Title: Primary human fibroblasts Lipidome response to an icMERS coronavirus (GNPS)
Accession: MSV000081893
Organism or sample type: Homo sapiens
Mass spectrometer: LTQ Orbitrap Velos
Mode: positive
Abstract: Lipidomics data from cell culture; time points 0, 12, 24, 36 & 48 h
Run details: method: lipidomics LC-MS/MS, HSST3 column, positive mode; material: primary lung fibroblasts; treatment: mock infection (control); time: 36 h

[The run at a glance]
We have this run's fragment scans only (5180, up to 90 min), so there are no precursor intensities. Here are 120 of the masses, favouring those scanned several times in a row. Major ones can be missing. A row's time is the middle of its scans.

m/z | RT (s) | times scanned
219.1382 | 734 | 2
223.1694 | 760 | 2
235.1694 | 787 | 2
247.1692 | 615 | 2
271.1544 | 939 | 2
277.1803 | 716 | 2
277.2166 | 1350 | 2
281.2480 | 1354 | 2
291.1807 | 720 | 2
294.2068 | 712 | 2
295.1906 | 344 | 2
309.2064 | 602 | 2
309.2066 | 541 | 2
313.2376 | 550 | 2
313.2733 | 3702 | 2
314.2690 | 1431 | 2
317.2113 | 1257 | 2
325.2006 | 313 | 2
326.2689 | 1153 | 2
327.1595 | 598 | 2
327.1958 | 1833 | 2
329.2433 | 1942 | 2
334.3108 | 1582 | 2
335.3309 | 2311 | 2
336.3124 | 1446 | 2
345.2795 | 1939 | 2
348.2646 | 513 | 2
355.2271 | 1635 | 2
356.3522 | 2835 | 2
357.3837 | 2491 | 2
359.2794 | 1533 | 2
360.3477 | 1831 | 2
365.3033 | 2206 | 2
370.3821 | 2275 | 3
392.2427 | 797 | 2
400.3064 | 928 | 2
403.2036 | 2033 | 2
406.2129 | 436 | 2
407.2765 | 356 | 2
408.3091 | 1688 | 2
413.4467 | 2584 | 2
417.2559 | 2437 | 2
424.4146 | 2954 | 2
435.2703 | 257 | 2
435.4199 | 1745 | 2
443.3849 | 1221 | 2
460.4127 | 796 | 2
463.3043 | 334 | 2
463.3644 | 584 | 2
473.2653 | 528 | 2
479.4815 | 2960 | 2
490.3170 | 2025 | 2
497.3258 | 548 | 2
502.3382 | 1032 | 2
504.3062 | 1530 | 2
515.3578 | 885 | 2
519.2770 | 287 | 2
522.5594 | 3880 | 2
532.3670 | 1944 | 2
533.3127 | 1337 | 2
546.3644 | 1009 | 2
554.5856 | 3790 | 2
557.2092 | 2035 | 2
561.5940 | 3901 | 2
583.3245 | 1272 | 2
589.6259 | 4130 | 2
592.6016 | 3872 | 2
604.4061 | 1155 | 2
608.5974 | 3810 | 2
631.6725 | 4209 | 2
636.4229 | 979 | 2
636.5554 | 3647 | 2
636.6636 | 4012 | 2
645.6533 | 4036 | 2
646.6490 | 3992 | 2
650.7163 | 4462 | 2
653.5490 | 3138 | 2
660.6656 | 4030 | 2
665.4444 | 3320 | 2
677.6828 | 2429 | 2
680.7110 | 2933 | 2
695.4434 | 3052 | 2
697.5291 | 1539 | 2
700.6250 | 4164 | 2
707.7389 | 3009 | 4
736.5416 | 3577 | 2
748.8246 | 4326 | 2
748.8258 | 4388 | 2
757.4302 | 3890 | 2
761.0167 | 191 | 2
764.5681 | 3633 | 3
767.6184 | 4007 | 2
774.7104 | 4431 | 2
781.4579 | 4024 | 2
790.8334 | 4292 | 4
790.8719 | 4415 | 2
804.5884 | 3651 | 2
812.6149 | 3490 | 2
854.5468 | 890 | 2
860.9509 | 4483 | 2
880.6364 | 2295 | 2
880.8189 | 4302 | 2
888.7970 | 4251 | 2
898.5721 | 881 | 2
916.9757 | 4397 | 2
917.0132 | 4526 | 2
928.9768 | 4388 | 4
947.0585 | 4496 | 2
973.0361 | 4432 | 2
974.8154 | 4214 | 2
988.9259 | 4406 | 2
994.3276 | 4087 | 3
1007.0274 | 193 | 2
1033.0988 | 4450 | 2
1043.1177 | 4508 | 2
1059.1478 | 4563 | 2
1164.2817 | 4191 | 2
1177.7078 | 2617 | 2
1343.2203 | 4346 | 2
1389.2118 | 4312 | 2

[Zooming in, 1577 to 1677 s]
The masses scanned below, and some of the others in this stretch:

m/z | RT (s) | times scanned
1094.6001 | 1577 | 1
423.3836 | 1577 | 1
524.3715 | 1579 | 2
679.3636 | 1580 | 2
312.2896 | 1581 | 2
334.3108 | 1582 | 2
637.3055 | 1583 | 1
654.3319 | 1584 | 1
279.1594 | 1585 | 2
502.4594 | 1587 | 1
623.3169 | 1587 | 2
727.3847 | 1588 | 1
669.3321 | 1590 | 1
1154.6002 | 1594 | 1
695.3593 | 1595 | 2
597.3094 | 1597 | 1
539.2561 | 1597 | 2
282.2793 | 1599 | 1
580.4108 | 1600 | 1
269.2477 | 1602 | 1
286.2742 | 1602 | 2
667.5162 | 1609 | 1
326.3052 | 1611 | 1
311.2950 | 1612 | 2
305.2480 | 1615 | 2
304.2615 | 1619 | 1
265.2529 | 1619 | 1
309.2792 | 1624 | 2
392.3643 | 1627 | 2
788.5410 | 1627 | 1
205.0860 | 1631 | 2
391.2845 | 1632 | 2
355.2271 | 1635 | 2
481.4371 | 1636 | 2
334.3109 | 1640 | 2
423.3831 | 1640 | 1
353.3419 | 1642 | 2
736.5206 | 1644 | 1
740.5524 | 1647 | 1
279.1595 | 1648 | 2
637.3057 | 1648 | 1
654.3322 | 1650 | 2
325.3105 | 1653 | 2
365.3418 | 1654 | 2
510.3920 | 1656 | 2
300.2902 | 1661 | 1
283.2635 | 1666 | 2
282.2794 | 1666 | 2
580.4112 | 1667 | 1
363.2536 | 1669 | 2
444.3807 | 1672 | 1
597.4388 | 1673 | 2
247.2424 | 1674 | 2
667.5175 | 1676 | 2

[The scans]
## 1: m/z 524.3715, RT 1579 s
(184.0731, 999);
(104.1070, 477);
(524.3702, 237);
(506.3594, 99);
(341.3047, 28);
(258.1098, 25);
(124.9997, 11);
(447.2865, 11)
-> [M+H]+ of LPC 18:0, C26H54NO7P (rule-based lipid annotation).
Peaks:
524.3702 C26H55NO7P+ (precursor)
506.3594 C26H53NO6P+
184.0731 C5H15NO4P+
104.1070 C5H14NO+

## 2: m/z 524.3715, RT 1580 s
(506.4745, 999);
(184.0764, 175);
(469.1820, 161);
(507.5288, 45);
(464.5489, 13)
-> Ion formula probably C26H55NO7P+. This scan alone may not settle the call. Much of the strong signal is not assigned to this ion.

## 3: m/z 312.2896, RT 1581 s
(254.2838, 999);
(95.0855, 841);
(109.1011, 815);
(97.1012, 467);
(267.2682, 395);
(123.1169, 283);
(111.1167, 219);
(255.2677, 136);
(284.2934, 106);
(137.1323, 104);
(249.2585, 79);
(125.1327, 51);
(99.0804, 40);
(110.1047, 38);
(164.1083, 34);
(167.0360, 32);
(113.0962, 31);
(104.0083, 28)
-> Likely formula C19H37NO2 ([M+H]+, ion C19H38NO2+). Estimated probability 0.84.
Ranked candidates for C19H37NO2 [M+H]+:
15% CCCCCCCCCCCCCCCC(=O)CCNC=O (in silico)
3% N-formyloctadecanamide, CCCCCCCCCCCCCCCCCC(=O)NC=O
82% something else
Peaks:
284.2934 C18H38NO+
267.2682 C18H35O+
255.2677 C17H35O+
254.2838 C17H36N+
249.2585 C18H33+
137.1323 C10H17+
125.1327 C9H17+
123.1169 C9H15+
111.1167 C8H15+
109.1011 C8H13+
99.0804 C6H11O+
97.1012 C7H13+
95.0855 C7H11+

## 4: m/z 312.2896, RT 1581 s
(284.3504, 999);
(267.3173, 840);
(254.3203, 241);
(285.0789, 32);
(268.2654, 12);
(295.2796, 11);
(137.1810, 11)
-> Ion formula C19H38NO2+; adduct and structure open. Much of the strong signal is not assigned to this ion.

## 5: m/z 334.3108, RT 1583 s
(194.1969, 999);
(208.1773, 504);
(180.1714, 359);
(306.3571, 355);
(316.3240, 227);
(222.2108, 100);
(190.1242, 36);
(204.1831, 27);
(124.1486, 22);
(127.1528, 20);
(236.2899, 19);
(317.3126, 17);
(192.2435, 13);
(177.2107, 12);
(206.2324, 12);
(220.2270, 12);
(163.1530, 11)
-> Ion formula C22H40NO+; adduct and structure open. This scan alone may not settle the call. Much of the strong signal is not assigned to this ion.

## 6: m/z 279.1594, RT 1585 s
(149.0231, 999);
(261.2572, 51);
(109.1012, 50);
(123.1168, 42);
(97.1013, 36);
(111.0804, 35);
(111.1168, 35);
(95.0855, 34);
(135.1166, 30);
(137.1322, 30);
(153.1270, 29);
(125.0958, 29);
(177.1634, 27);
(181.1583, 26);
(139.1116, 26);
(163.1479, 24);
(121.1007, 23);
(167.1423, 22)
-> Likely formula C16H22O4 ([M+H]+, ion C16H23O4+). Estimated probability 1.00.
Peaks:
149.0231 C8H5O3+
123.1168 C9H15+
109.1012 C8H13+

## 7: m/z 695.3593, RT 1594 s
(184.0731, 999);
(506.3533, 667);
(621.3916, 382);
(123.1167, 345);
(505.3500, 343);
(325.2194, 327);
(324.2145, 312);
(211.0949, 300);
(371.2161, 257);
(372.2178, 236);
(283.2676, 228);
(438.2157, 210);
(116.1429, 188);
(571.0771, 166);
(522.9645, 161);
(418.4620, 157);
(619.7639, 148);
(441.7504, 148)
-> Low-mass fragments fit 123.1167 C9H15+, 116.1429 C7H18N+. No confident formula. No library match.

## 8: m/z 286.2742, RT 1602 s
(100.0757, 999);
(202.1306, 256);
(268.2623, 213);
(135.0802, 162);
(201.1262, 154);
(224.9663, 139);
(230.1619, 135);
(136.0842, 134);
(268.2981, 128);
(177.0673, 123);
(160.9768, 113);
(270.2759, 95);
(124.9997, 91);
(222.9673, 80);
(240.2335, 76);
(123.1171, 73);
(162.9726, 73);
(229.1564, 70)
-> Likely formula C17H35NO2 ([M+H]+, ion C17H36NO2+).

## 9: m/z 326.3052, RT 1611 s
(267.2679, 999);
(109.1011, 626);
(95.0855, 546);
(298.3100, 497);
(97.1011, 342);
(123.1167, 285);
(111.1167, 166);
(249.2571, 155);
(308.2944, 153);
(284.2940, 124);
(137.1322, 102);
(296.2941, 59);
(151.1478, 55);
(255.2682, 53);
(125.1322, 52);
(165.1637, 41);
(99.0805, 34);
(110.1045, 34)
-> Likely formula C20H39NO2 ([M+H]+, ion C20H40NO2+). Estimated probability 0.96.
Ranked candidates for C20H39NO2 [M+H]+:
20% N-(2-oxoethyl)octadecanamide, CCCCCCCCCCCCCCCCCC(=O)NCC=O
80% something else
Peaks:
308.2944 C20H38NO+
298.3100 C19H40NO+
296.2941 C19H38NO+
284.2940 C18H38NO+
267.2679 C18H35O+
255.2682 C17H35O+
249.2571 C18H33+
165.1637 C12H21+
151.1478 C11H19+
137.1322 C10H17+
125.1322 C9H17+
123.1167 C9H15+
111.1167 C8H15+
109.1011 C8H13+
97.1011 C7H13+
95.0855 C7H11+

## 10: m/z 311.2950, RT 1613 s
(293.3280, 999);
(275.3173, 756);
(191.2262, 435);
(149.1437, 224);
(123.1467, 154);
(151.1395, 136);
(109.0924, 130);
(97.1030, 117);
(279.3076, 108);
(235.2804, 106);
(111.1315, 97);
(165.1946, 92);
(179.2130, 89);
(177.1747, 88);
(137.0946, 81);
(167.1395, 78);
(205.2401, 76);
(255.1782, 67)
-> Ion formula probably C20H39O2+. Much of the strong signal is not assigned to this ion.

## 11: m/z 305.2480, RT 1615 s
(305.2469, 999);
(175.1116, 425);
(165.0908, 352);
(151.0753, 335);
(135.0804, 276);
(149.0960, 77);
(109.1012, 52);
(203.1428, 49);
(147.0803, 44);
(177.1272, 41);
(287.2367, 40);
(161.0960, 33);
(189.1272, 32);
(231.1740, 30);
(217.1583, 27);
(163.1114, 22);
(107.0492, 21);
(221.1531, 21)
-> Ion formula C20H33O2+; adduct and structure open. Estimated probability 1.00.
Peaks:
305.2469 C20H33O2+ (precursor)
287.2367 C20H31O+
231.1740 C16H23O+
221.1531 C14H21O2+
217.1583 C15H21O+
203.1428 C14H19O+
189.1272 C13H17O+
177.1272 C12H17O+
175.1116 C12H15O+
165.0908 C10H13O2+
163.1114 C11H15O+
161.0960 C11H13O+
151.0753 C9H11O2+
149.0960 C10H13O+
147.0803 C10H11O+
135.0804 C9H11O+
109.1012 C8H13+
107.0492 C7H7O+

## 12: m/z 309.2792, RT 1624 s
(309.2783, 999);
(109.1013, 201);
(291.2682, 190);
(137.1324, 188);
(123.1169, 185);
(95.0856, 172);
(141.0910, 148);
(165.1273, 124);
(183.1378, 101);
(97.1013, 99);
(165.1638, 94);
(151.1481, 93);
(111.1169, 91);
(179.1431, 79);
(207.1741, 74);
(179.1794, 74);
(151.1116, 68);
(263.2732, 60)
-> Ion formula C20H37O2+; adduct and structure open. Possibly formed in the source. Estimated probability 1.00.
Peaks:
309.2783 C20H37O2+ (precursor)
291.2682 C20H35O+
263.2732 C19H35+
207.1741 C14H23O+
183.1378 C11H19O2+
179.1794 C13H23+
179.1431 C12H19O+
165.1638 C12H21+
165.1273 C11H17O+
151.1481 C11H19+
151.1116 C10H15O+
141.0910 C8H13O2+
137.1324 C10H17+
123.1169 C9H15+
111.1169 C8H15+
109.1013 C8H13+
97.1013 C7H13+
95.0856 C7H11+

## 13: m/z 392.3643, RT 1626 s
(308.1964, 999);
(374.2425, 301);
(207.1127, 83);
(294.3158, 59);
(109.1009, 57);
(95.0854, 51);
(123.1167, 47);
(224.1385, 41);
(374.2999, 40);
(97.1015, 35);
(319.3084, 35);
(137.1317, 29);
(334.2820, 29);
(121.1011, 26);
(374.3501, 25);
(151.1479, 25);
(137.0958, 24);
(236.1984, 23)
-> Low-mass fragments fit 109.1009 C8H13+, 95.0854 C7H11+. No confident formula. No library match.

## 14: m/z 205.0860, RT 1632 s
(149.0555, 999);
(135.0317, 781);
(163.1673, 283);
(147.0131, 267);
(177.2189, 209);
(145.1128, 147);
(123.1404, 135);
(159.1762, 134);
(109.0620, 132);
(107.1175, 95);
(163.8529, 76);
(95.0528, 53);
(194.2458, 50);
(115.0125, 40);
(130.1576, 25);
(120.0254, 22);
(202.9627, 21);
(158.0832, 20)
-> Ion formula C12H13O3+; adduct and structure open. This scan alone may not settle the call. Much of the strong signal is not assigned to this ion.

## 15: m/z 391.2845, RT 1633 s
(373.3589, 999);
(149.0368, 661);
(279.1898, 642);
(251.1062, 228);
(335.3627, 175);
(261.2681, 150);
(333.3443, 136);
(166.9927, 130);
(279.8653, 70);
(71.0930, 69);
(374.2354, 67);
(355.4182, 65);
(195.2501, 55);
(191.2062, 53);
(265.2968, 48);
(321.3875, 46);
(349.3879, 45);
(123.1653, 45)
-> Ion formula probably C24H39O4+. Much of the strong signal is not assigned to this ion.

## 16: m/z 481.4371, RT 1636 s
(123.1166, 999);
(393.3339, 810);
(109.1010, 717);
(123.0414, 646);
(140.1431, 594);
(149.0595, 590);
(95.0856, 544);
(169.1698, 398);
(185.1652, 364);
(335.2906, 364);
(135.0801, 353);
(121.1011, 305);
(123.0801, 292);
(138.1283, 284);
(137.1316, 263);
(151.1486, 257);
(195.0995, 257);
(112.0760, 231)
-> Low-mass fragments fit 169.1698 C10H21N2+, 151.1486 C11H19+, 140.1431 C9H18N+, 138.1283 C9H16N+, 123.1166 C9H15+, 121.1011 C9H13+, 109.1010 C8H13+, 95.0856 C7H11+. Formula candidates: C29H57N2O3+, score 0.42. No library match.

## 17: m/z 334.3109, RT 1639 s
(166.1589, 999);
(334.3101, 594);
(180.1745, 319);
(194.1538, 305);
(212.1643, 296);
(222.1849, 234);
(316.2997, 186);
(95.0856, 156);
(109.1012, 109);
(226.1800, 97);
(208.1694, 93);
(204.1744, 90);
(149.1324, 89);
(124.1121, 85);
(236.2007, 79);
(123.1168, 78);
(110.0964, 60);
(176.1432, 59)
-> Ion formula C22H40NO+; adduct and structure open. Estimated probability 0.97.
Peaks:
334.3101 C22H40NO+ (precursor)
316.2997 C22H38N+
236.2007 C15H26NO+
222.1849 C14H24NO+
208.1694 C13H22NO+
204.1744 C14H22N+
194.1538 C12H20NO+
180.1745 C12H22N+
176.1432 C12H18N+
166.1589 C11H20N+
149.1324 C11H17+
124.1121 C8H14N+
123.1168 C9H15+
110.0964 C7H12N+
109.1012 C8H13+
95.0856 C7H11+

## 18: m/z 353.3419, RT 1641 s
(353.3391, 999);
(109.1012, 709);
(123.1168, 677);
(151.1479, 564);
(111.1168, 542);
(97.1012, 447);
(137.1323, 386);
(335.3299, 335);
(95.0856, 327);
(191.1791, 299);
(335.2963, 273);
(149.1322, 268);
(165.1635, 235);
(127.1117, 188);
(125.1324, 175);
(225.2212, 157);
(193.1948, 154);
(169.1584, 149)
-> Likely formula C23H44O2 ([M+H]+, ion C23H45O2+). Estimated probability 0.91.
Peaks:
353.3391 C23H45O2+ (precursor)
335.3299 C23H43O+
225.2212 C15H29O+
193.1948 C14H25+
191.1791 C14H23+
169.1584 C11H21O+
165.1635 C12H21+
151.1479 C11H19+
149.1322 C11H17+
137.1323 C10H17+
127.1117 C8H15O+
125.1324 C9H17+
123.1168 C9H15+
111.1168 C8H15+
109.1012 C8H13+
97.1012 C7H13+
95.0856 C7H11+

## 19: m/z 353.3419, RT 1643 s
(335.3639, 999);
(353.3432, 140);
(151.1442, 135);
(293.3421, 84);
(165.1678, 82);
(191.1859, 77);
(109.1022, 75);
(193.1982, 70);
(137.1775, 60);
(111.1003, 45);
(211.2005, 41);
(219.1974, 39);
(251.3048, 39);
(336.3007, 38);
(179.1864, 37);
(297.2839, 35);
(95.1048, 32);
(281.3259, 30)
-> Ion formula C23H45O2+; adduct and structure open. This scan alone may not settle the call. Much of the strong signal is not assigned to this ion.

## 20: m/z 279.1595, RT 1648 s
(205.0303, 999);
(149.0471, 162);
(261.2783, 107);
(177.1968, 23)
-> Ion formula C16H23O4+; adduct and structure open. This scan alone may not settle the call. Much of the strong signal is not assigned to this ion.

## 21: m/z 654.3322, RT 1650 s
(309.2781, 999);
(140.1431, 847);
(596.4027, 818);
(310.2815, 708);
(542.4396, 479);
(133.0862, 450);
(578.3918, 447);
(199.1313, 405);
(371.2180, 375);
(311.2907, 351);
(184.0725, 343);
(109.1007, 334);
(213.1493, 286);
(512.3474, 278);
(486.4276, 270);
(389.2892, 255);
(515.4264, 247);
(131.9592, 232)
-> Low-mass fragments fit 140.1431 C9H18N+, 109.1007 C8H13+. No confident formula. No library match.

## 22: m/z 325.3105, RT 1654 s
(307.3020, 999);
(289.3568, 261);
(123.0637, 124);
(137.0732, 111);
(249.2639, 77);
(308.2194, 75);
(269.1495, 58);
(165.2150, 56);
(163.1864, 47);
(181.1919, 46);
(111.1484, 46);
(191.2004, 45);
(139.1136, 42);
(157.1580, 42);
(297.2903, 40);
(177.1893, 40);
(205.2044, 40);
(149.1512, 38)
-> Ion formula probably C21H41O2+.

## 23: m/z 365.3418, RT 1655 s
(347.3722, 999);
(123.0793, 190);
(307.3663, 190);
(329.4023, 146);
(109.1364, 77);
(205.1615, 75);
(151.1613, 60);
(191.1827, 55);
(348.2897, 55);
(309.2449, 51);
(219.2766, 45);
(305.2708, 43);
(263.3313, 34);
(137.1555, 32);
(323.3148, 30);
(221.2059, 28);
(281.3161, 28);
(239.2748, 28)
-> Ion formula C24H45O2+; adduct and structure open. This scan alone may not settle the call. Much of the strong signal is not assigned to this ion.

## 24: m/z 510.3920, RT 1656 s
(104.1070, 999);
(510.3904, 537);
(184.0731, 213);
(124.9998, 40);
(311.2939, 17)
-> Likely the lipid LPC O-18:0 (C26H56NO6P, [M+H]+). Estimated probability 0.75.
Peaks:
510.3904 C26H57NO6P+ (precursor)
184.0731 C5H15NO4P+
104.1070 C5H14NO+

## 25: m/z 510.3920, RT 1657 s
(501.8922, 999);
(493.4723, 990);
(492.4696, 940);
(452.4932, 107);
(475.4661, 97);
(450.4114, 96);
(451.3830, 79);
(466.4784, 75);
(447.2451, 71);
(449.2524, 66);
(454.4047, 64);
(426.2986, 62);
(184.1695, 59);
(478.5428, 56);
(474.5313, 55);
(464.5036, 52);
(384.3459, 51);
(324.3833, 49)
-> Ion formula probably C26H57NO6P+. Much of the strong signal is not assigned to this ion.

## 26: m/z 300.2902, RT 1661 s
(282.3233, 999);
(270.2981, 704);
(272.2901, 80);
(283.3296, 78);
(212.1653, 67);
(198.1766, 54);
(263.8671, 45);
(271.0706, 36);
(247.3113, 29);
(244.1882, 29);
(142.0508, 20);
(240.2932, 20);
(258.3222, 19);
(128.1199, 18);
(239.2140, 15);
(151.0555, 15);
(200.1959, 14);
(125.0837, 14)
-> Ion formula C18H38NO2+; adduct and structure open.

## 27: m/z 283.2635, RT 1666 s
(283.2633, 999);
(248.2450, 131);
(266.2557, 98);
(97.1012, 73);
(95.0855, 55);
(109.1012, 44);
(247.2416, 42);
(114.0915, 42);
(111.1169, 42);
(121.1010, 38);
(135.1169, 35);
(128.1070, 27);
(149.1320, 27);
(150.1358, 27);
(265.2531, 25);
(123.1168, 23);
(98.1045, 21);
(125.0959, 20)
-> Likely formula C18H34O2 ([M+H]+, ion C18H35O2+).

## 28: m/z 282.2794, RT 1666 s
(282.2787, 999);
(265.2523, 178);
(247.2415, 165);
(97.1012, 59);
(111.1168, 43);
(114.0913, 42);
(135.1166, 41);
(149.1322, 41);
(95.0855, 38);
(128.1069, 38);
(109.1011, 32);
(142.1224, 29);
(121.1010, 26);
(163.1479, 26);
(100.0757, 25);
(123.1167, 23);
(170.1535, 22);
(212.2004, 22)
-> Tentatively the lipid FA 18:1 amide (C18H35NO, [M+H]+). Estimated probability 0.61.
Peaks:
282.2787 C18H36NO+ (precursor)
265.2523 C18H33O+
247.2415 C18H31+
212.2004 C13H26NO+
170.1535 C10H20NO+
149.1322 C11H17+
142.1224 C8H16NO+
135.1166 C10H15+
128.1069 C7H14NO+
123.1167 C9H15+
121.1010 C9H13+
114.0913 C6H12NO+
111.1168 C8H15+
109.1011 C8H13+
100.0757 C5H10NO+
97.1012 C7H13+
95.0855 C7H11+

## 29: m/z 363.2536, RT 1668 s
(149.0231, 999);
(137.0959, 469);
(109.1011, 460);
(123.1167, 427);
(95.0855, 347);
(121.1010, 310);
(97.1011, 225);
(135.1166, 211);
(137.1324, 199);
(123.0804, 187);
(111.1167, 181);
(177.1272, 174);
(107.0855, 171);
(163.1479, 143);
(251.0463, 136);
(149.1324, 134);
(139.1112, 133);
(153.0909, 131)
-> Likely formula C22H34O4 ([M+H]+, ion C22H35O4+). Estimated probability 0.91.
Peaks:
177.1272 C12H17O+
163.1479 C12H19+
153.0909 C9H13O2+
149.1324 C11H17+
149.0231 C8H5O3+
139.1112 C9H15O+
137.1324 C10H17+
137.0959 C9H13O+
135.1166 C10H15+
123.1167 C9H15+
123.0804 C8H11O+
121.1010 C9H13+
111.1167 C8H15+
109.1011 C8H13+
107.0855 C8H11+
97.1011 C7H13+
95.0855 C7H11+

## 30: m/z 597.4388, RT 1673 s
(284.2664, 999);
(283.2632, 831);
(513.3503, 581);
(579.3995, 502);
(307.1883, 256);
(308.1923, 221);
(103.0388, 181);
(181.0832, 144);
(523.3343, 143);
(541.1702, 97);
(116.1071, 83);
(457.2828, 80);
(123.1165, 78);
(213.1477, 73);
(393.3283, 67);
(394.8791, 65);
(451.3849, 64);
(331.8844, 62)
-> Low-mass fragments fit 123.1165 C9H15+, 103.0388 C4H7O3+. No confident formula. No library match.

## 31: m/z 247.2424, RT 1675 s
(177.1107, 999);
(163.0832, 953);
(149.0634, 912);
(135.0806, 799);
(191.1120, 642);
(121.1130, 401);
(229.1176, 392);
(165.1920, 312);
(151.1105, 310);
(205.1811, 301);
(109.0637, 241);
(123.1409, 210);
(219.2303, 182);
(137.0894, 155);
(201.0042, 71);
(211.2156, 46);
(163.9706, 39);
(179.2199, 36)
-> Ion formula C18H31+; adduct and structure open. This scan alone may not settle the call. Much of the strong signal is not assigned to this ion.

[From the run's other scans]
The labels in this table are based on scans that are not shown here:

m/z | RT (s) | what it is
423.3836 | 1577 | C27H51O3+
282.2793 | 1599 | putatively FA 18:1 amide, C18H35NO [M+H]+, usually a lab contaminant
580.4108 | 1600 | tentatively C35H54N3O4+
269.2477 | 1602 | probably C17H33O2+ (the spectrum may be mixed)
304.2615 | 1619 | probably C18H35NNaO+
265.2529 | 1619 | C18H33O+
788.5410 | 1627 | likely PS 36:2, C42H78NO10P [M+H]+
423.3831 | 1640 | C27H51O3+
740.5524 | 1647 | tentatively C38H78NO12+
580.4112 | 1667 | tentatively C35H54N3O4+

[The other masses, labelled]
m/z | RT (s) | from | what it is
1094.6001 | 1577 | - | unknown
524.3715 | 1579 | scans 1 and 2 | LPC 18:0, C26H54NO7P [M+H]+
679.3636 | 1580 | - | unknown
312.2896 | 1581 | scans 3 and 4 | probably C19H37NO2 [M+H]+
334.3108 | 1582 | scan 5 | probably C22H40NO+ (the spectrum may be mixed)
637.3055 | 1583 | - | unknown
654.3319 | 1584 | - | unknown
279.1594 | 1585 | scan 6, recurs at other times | probably C16H22O4 [M+H]+ (perhaps background, or a peak's tail)
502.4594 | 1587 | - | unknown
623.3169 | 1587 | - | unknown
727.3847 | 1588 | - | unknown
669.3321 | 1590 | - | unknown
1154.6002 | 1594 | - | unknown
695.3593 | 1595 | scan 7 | unknown
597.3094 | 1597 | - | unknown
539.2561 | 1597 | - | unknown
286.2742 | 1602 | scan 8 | probably C17H35NO2 [M+H]+
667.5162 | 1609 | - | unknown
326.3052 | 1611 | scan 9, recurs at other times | probably C20H39NO2 [M+H]+ (perhaps background, or a peak's tail)
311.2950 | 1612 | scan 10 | tentatively C20H39O2+ (the spectrum may be mixed)
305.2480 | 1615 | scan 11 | C20H33O2+
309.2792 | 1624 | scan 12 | C20H37O2+
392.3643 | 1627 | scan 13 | unknown
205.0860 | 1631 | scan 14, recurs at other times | probably C12H13O3+ (the spectrum may be mixed) (perhaps background, or a peak's tail)
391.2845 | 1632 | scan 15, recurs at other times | tentatively C24H39O4+ (the spectrum may be mixed) (perhaps background, or a peak's tail)
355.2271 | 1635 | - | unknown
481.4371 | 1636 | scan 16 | unknown
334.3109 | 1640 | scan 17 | C22H40NO+
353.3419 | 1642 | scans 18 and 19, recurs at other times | probably C23H44O2 [M+H]+ (perhaps background, or a peak's tail)
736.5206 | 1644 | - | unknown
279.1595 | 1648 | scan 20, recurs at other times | probably C16H23O4+ (the spectrum may be mixed) (perhaps background, or a peak's tail)
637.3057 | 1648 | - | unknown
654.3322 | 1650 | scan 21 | unknown
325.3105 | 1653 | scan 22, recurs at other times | tentatively C21H41O2+ (perhaps background, or a peak's tail)
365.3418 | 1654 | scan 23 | probably C24H45O2+ (the spectrum may be mixed)
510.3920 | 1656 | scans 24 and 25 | likely LPC O-18:0, C26H56NO6P [M+H]+
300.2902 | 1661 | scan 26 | probably C18H38NO2+
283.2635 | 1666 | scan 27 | probably C18H34O2 [M+H]+
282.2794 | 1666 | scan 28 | tentatively FA 18:1 amide, C18H35NO [M+H]+, usually a lab contaminant
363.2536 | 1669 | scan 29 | probably C22H34O4 [M+H]+
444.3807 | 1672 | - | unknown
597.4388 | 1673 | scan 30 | unknown
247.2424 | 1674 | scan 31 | probably C18H31+ (the spectrum may be mixed)
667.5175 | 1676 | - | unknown